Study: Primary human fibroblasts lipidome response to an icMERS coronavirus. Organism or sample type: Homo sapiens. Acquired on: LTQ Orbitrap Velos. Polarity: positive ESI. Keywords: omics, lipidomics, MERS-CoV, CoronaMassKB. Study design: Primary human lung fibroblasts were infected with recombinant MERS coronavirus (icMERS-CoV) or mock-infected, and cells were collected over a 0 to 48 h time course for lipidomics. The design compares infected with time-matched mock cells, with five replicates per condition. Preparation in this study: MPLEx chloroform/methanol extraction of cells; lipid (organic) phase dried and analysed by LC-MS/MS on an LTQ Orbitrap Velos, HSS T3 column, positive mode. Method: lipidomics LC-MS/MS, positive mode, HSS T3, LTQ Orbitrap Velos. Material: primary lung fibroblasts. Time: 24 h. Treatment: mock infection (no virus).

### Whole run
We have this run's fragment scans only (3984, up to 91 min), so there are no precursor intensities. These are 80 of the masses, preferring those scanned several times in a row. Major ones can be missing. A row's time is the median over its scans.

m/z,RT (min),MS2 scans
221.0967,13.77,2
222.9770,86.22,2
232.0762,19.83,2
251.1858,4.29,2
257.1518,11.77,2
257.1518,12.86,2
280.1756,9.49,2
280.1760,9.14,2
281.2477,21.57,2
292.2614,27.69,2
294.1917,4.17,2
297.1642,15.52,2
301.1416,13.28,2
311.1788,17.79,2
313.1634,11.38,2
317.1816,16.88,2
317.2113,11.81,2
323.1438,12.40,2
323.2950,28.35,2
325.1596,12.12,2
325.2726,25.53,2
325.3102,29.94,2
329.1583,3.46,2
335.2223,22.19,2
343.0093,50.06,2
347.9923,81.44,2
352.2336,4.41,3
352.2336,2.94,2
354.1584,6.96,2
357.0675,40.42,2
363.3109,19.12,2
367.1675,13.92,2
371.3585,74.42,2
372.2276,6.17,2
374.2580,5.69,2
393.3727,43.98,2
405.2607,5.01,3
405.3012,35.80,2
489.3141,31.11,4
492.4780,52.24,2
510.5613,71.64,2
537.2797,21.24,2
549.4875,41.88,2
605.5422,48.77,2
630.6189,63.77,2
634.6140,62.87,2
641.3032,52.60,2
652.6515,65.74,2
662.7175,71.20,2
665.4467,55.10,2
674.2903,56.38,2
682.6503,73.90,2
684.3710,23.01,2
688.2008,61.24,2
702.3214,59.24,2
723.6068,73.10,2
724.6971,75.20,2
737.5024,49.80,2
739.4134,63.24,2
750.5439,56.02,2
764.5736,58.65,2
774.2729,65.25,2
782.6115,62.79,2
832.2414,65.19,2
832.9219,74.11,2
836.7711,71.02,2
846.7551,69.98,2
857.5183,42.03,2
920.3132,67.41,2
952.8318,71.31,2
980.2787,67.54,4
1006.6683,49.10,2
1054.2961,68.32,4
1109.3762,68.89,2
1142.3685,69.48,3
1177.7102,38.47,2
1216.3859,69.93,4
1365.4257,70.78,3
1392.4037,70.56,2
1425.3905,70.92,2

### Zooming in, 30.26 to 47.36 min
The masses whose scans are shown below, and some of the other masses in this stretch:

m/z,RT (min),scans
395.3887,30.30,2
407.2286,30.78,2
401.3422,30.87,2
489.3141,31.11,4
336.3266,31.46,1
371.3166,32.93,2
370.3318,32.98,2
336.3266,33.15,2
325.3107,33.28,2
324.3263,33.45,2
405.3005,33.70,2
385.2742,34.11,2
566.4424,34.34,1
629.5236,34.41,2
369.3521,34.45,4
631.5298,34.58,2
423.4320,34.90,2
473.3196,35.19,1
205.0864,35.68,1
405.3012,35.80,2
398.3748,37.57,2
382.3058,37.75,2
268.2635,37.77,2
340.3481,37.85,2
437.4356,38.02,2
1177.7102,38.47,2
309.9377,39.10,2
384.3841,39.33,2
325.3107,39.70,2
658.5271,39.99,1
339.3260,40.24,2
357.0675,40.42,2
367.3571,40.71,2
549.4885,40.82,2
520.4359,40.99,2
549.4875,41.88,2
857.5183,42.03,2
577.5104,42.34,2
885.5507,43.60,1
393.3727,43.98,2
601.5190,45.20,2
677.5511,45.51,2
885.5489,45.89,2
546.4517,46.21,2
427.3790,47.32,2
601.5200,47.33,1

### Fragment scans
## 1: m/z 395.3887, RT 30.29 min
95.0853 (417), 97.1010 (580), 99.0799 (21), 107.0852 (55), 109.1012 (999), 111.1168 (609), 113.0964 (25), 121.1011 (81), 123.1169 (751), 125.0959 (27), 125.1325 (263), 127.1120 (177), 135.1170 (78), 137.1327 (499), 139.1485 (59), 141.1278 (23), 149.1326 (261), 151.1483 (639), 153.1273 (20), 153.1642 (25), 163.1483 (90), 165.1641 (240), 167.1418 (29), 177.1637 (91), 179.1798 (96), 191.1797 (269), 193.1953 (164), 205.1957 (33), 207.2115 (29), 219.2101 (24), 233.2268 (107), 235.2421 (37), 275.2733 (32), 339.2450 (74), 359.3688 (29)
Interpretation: C26H51O2+; most likely C26H50O2 as [M+H]+. No structure assigned. (p = 0.80).
Annotated peaks:
- 193.1953 C14H25+
- 191.1797 C14H23+
- 179.1798 C13H23+
- 177.1637 C13H21+
- 165.1641 C12H21+
- 163.1483 C12H19+
- 151.1483 C11H19+
- 149.1326 C11H17+
- 139.1485 C10H19+
- 137.1327 C10H17+
- 135.1170 C10H15+
- 127.1120 C8H15O+
- 125.1325 C9H17+
- 123.1169 C9H15+
- 121.1011 C9H13+
- 111.1168 C8H15+
- 109.1012 C8H13+
- 107.0852 C8H11+
- 97.1010 C7H13+
- 95.0853 C7H11+

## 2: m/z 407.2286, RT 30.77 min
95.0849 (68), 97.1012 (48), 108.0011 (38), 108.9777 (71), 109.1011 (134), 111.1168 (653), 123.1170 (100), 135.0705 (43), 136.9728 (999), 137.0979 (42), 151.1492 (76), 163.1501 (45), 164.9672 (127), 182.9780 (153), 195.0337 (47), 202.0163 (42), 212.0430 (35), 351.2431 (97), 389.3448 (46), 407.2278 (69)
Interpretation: C20H39O4S2+; most likely C20H38O4S2 as [M+H]+. No structure assigned. (p = 0.93).
Possible structures for C20H38O4S2 [M+H]+ (probability):
- CCCCC(CC)COC(=O)CSSCC(=O)OCC(CC)CCCC (0.26)
- CC(C)CCCCCOC(=O)CSSCC(=O)OCCCCCC(C)C (0.12)
- octyl 2-[(2-octoxy-2-oxoethyl)disulfanyl]acetate, CCCCCCCCOC(=O)CSSCC(=O)OCCCCCCCC (0.06)
- something else (0.56)
Annotated peaks:
- 407.2278 C20H39O4S2+ (precursor)
- 182.9780 C4H7O4S2+
- 164.9672 C4H5O3S2+
- 151.1492 C11H19+
- 136.9728 C3H5O2S2+
- 123.1170 C9H15+
- 111.1168 C8H15+
- 109.1011 C8H13+
- 108.9777 C2H5OS2+
- 97.1012 C7H13+
- 95.0849 C7H11+

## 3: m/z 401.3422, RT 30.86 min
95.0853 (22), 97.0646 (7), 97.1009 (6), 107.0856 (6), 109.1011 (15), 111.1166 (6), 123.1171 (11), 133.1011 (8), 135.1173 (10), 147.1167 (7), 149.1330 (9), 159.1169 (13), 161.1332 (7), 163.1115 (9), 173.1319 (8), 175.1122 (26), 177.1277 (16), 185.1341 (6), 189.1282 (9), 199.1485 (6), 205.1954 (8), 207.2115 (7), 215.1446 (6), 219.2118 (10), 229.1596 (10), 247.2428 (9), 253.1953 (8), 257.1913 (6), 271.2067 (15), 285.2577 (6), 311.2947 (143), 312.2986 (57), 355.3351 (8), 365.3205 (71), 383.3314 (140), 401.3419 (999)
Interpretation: Composition C27H45O2+; not identified further. (p = 1.00). Likely class: Steroids and steroid derivatives.
Annotated peaks:
- 401.3419 C27H45O2+ (precursor)
- 383.3314 C27H43O+ (loss of H2O)
- 365.3205 C27H41+ (loss of 2 H2O)
- 355.3351 C26H43+ (loss of CH2O2)
- 311.2947 C20H39O2+ (loss of C7H6)
- 285.2577 C21H33+
- 271.2067 C19H27O+
- 257.1913 C18H25O+
- 247.2428 C18H31+
- 229.1596 C16H21O+
- 219.2118 C16H27+
- 207.2115 C15H27+
- 205.1954 C15H25+
- 199.1485 C15H19+
- 189.1282 C13H17O+
- 177.1277 C12H17O+
- 175.1122 C12H15O+
- 173.1319 C13H17+
- 163.1115 C11H15O+
- 161.1332 C12H17+
- 159.1169 C12H15+
- 149.1330 C11H17+
- 147.1167 C11H15+
- 135.1173 C10H15+
- 133.1011 C10H13+
- 123.1171 C9H15+
- 111.1166 C8H15+
- 109.1011 C8H13+
- 107.0856 C8H11+
- 97.1009 C7H13+
- 97.0646 C6H9O+
- 95.0853 C7H11+

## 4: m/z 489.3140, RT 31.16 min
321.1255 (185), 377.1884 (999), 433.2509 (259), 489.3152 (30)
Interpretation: C29H46O4P+; most likely C29H45O4P as [M+H]+. No structure assigned. (p = 0.92).
Possible structures for C29H45O4P [M+H]+ (probability):
- bis(2,4-ditert-butylphenyl) methyl phosphate, COP(=O)(Oc1ccc(C(C)(C)C)cc1C(C)(C)C)Oc1ccc(C(C)(C)C)cc1C(C)(C)C (0.31)
- something else (0.69)
Annotated peaks:
- 489.3152 C29H46O4P+ (precursor)
- 433.2509 C25H38O4P+ (loss of C4H8)
- 377.1884 C21H30O4P+
- 321.1255 C17H22O4P+

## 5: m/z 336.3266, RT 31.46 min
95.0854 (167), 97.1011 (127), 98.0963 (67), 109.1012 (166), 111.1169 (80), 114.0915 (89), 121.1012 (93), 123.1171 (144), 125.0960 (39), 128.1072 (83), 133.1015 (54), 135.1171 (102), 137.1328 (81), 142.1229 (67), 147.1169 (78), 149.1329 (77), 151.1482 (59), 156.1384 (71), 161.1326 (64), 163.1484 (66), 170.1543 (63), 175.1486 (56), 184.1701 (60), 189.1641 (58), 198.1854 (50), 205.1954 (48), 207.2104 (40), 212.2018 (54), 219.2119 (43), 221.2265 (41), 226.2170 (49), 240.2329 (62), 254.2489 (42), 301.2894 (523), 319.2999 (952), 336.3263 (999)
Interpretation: Composition C22H42NO+; not identified further. (p = 0.99).
Annotated peaks:
- 336.3263 C22H42NO+ (precursor)
- 319.2999 C22H39O+ (loss of NH3)
- 301.2894 C22H37+ (loss of H2O + NH3)
- 254.2489 C16H32NO+ (loss of C6H10)
- 240.2329 C15H30NO+ (loss of C7H12)
- 226.2170 C14H28NO+
- 221.2265 C16H29+
- 219.2119 C16H27+
- 212.2018 C13H26NO+
- 207.2104 C15H27+
- 205.1954 C15H25+
- 198.1854 C12H24NO+
- 184.1701 C11H22NO+
- 175.1486 C13H19+
- 170.1543 C10H20NO+
- 163.1484 C12H19+
- 161.1326 C12H17+
- 156.1384 C9H18NO+
- 151.1482 C11H19+
- 149.1329 C11H17+
- 147.1169 C11H15+
- 142.1229 C8H16NO+
- 137.1328 C10H17+
- 135.1171 C10H15+
- 133.1015 C10H13+
- 128.1072 C7H14NO+
- 125.0960 C8H13O+
- 123.1171 C9H15+
- 121.1012 C9H13+
- 114.0915 C6H12NO+
- 111.1169 C8H15+
- 109.1012 C8H13+
- 98.0963 C6H12N+
- 97.1011 C7H13+
- 95.0854 C7H11+

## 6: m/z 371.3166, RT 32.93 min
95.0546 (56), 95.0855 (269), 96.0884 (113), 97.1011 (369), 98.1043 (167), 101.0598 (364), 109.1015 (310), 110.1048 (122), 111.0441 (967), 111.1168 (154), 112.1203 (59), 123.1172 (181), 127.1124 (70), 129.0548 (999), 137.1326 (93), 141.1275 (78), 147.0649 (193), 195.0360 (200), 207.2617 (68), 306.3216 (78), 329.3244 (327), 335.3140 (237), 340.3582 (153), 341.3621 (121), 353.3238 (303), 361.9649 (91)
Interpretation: C22H43O4+; most likely C22H42O4 as [M+H]+. No structure assigned. (p = 0.98). Likely class: Fatty Acyls.
Possible structures for C22H42O4 [M+H]+ (probability):
- Di(2-ethylhexyl) adipate, CCCCC(CC)COC(=O)CCCCC(=O)OCC(CC)CCCC (0.15)
- 6-hexadecoxy-6-oxohexanoic acid, CCCCCCCCCCCCCCCCOC(=O)CCCCC(=O)O (0.10)
- 6-(2-hexyldecoxy)-6-oxohexanoic acid, CCCCCCCCC(CCCCCC)COC(=O)CCCCC(=O)O (0.04)
- Dioctyl adipate, CCCCCCCCOC(=O)CCCCC(=O)OCCCCCCCC (0.03)
- something else (0.68)
Annotated peaks:
- 147.0649 C6H11O4+
- 141.1275 C9H17O+
- 137.1326 C10H17+
- 129.0548 C6H9O3+
- 127.1124 C8H15O+
- 123.1172 C9H15+
- 111.1168 C8H15+
- 111.0441 C6H7O2+
- 109.1015 C8H13+
- 101.0598 C5H9O2+
- 97.1011 C7H13+
- 95.0855 C7H11+

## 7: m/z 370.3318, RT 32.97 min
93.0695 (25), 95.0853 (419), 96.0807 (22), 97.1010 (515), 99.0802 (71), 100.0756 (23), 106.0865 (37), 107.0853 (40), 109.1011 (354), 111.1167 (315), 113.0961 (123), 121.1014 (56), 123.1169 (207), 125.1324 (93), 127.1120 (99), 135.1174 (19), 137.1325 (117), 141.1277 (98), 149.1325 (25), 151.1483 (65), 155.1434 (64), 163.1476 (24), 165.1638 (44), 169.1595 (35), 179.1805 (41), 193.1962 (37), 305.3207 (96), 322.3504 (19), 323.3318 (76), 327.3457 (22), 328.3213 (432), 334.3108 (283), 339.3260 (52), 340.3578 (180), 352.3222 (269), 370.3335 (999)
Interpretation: C22H44NO3+; most likely C22H43NO3 as [M+H]+. No structure assigned. (p = 0.95).
Annotated peaks:
- 370.3335 C22H44NO3+ (precursor)
- 352.3222 C22H42NO2+ (loss of H2O)
- 334.3108 C22H40NO+ (loss of 2 H2O)
- 328.3213 C20H42NO2+ (loss of C2H2O)
- 193.1962 C14H25+
- 179.1805 C13H23+
- 169.1595 C11H21O+
- 165.1638 C12H21+
- 163.1476 C12H19+
- 155.1434 C10H19O+
- 151.1483 C11H19+
- 149.1325 C11H17+
- 141.1277 C9H17O+
- 137.1325 C10H17+
- 127.1120 C8H15O+
- 125.1324 C9H17+
- 123.1169 C9H15+
- 121.1014 C9H13+
- 113.0961 C7H13O+
- 111.1167 C8H15+
- 109.1011 C8H13+
- 107.0853 C8H11+
- 106.0865 C4H12NO2+
- 100.0756 C5H10NO+
- 99.0802 C6H11O+
- 97.1010 C7H13+
- 96.0807 C6H10N+
- 95.0853 C7H11+
- 93.0695 C7H9+

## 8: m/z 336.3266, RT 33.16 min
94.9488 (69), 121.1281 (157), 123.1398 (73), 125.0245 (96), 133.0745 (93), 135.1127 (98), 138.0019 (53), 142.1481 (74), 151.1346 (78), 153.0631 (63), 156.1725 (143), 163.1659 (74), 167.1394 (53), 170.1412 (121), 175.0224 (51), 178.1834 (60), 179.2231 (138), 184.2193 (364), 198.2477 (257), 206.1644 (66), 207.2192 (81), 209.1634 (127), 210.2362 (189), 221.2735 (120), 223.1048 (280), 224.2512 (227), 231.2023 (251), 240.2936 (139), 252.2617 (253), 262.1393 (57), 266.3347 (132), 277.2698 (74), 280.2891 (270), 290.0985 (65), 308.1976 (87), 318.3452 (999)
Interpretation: Composition C22H42NO+; not identified further. A better scan would help confirm this. Much of the strong signal is not assigned to this ion.

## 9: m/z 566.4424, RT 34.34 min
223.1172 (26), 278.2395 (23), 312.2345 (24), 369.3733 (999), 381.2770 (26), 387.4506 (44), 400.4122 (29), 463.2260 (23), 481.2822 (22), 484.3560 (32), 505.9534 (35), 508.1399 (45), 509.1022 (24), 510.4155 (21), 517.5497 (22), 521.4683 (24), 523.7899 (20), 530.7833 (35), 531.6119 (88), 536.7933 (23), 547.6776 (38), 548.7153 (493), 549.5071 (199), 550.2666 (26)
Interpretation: Ion formula probably C33H60NO6+. (p = 0.59).
Annotated peaks:
- 369.3733 C24H49O2+

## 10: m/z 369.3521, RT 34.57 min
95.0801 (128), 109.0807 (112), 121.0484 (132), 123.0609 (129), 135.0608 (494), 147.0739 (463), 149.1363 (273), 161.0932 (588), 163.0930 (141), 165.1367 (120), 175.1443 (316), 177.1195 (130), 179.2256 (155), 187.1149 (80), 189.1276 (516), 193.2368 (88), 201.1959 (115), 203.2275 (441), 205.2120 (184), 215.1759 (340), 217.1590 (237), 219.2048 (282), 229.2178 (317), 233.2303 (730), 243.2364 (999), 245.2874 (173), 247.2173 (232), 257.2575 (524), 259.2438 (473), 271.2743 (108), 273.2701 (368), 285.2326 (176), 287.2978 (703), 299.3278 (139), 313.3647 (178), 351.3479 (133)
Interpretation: Composition C27H45+; not identified further. A better scan would help confirm this. Much of the strong signal is not assigned to this ion.

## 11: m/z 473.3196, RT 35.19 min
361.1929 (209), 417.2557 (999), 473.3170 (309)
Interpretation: Ion formula probably C29H46O3P+. (p = 0.68). Likely class: Benzene and substituted derivatives. A better scan would help confirm this.
Possible structures for C29H45O3P [M+H]+ (probability):
- CC(C)(C)c1ccc(OP(C)(=O)Oc2ccc(C(C)(C)C)cc2C(C)(C)C)c(C(C)(C)C)c1 (0.20)
- bis(2,4-ditert-butylphenyl) methyl phosphite, COP(Oc1ccc(C(C)(C)C)cc1C(C)(C)C)Oc1ccc(C(C)(C)C)cc1C(C)(C)C (0.07)
- Cc1cc(C(C)(C)C)c(OP(O)Oc2ccc(C(C)(C)C)cc2C(C)(C)C)c(C(C)(C)C)c1 (0.03)
- something else (0.70)
Annotated peaks:
- 473.3170 C29H46O3P+ (precursor)
- 417.2557 C25H38O3P+ (loss of C4H8)
- 361.1929 C21H30O3P+

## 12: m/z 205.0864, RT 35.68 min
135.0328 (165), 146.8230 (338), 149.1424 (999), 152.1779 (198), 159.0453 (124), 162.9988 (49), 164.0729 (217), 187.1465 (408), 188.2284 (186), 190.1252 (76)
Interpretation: Reads as inorganic or metal-containing ion. A better scan would help confirm this. (p = 0.78)

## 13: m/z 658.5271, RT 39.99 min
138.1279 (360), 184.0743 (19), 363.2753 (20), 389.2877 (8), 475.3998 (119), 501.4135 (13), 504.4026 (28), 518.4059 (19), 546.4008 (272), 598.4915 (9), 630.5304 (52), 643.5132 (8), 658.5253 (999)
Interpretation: Precursor loses CO to 630.5304. By mass alone: 138.1279 C9H16N+. Formula candidates: C37H72NO8+, score 0.45.

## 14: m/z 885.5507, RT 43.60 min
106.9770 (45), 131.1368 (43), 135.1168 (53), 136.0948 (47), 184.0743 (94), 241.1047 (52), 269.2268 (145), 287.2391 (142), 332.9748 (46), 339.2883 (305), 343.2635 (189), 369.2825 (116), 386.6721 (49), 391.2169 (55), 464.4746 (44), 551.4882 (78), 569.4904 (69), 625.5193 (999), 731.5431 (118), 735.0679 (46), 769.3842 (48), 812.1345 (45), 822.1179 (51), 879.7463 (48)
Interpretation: C47H82O13P+; most likely C47H81O13P as [M+H]+. No structure assigned. A better scan would help confirm this. (p = 0.91).
Annotated peaks:
- 343.2635 C23H35O2+
- 269.2268 C20H29+
- 135.1168 C10H15+

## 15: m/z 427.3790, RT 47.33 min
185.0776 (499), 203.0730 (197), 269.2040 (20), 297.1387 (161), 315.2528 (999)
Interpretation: C26H51O4+; most likely C26H50O4 as [M+H]+. No structure assigned. A better scan would help confirm this. (p = 0.93).
Possible structures for C26H50O4 [M+H]+ (probability):
- bis (2ethylhexyl) sebacate, CCCCC(CC)COC(=O)CCCCCCCCC(=O)OCC(CC)CCCC (0.20)
- Dioctyl sebacate, CCCCCCCCOC(=O)CCCCCCCCC(=O)OCCCCCCCC (0.08)
- something else (0.72)
Annotated peaks:
- 315.2528 C18H35O4+

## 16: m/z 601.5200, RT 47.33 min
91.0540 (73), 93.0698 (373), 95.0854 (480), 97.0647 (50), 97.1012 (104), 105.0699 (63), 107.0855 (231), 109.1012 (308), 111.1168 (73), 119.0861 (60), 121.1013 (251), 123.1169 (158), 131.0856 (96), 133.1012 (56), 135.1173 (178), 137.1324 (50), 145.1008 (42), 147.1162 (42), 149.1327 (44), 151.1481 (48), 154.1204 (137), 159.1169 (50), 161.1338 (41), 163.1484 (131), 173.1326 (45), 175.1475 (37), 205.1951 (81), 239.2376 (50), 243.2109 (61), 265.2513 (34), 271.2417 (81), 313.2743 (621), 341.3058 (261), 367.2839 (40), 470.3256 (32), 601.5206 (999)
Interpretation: Composition C39H69O4+; not identified further. (p = 0.97). Likely class: Glycerolipids.
Annotated peaks:
- 601.5206 C39H69O4+ (precursor)
- 367.2839 C22H39O4+
- 341.3058 C21H41O3+
- 313.2743 C19H37O3+
- 271.2417 C20H31+
- 243.2109 C18H27+
- 239.2376 C16H31O+
- 205.1951 C15H25+
- 175.1475 C13H19+
- 173.1326 C13H17+
- 163.1484 C12H19+
- 159.1169 C12H15+
- 151.1481 C11H19+
- 149.1327 C11H17+
- 147.1162 C11H15+
- 145.1008 C11H13+
- 137.1324 C10H17+
- 135.1173 C10H15+
- 133.1012 C10H13+
- 131.0856 C10H11+
- 123.1169 C9H15+
- 121.1013 C9H13+
- 119.0861 C9H11+
- 111.1168 C8H15+
- 109.1012 C8H13+
- 107.0855 C8H11+
- 105.0699 C8H9+
- 97.1012 C7H13+
- 97.0647 C6H9O+
- 95.0854 C7H11+
- 93.0698 C7H9+
- 91.0540 C7H7+

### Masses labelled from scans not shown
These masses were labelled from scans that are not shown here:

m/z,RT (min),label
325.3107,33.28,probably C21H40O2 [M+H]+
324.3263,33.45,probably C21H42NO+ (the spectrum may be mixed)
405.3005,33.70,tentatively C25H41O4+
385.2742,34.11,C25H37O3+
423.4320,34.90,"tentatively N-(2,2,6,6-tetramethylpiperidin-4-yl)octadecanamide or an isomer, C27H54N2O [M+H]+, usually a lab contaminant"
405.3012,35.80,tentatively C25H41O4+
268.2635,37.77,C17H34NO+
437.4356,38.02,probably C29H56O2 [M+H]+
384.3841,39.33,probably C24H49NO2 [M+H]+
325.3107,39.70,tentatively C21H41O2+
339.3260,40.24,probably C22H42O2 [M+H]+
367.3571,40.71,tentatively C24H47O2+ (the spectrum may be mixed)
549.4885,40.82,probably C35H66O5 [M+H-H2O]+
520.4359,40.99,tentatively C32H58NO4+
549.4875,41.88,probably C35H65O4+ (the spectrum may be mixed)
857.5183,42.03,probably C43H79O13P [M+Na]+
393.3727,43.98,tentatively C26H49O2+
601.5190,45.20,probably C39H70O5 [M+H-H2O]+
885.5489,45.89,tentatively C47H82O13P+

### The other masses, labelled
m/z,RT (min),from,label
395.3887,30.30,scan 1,probably C26H50O2 [M+H]+
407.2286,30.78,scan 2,probably C20H38O4S2 [M+H]+
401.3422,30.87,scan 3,C27H45O2+
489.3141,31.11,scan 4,probably C29H45O4P [M+H]+
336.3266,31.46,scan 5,C22H42NO+
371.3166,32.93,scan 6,probably C22H42O4 [M+H]+
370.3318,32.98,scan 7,probably C22H43NO3 [M+H]+
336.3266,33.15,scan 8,probably C22H42NO+ (the spectrum may be mixed)
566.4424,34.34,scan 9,tentatively C33H60NO6+
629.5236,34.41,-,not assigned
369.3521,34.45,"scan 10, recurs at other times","probably C27H45+ (the spectrum may be mixed) (perhaps background, or a peak's tail)"
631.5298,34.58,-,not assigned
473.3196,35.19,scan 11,tentatively C29H46O3P+
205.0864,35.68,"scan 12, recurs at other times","probably an inorganic or metal-containing ion (perhaps background, or a peak's tail)"
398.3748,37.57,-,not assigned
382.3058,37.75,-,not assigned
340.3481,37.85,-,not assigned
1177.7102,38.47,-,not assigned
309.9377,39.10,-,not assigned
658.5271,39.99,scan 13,not assigned
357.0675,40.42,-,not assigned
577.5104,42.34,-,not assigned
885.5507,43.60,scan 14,probably C47H81O13P [M+H]+
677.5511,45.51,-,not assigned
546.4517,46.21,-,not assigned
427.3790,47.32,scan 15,probably C26H50O4 [M+H]+
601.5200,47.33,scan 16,C39H69O4+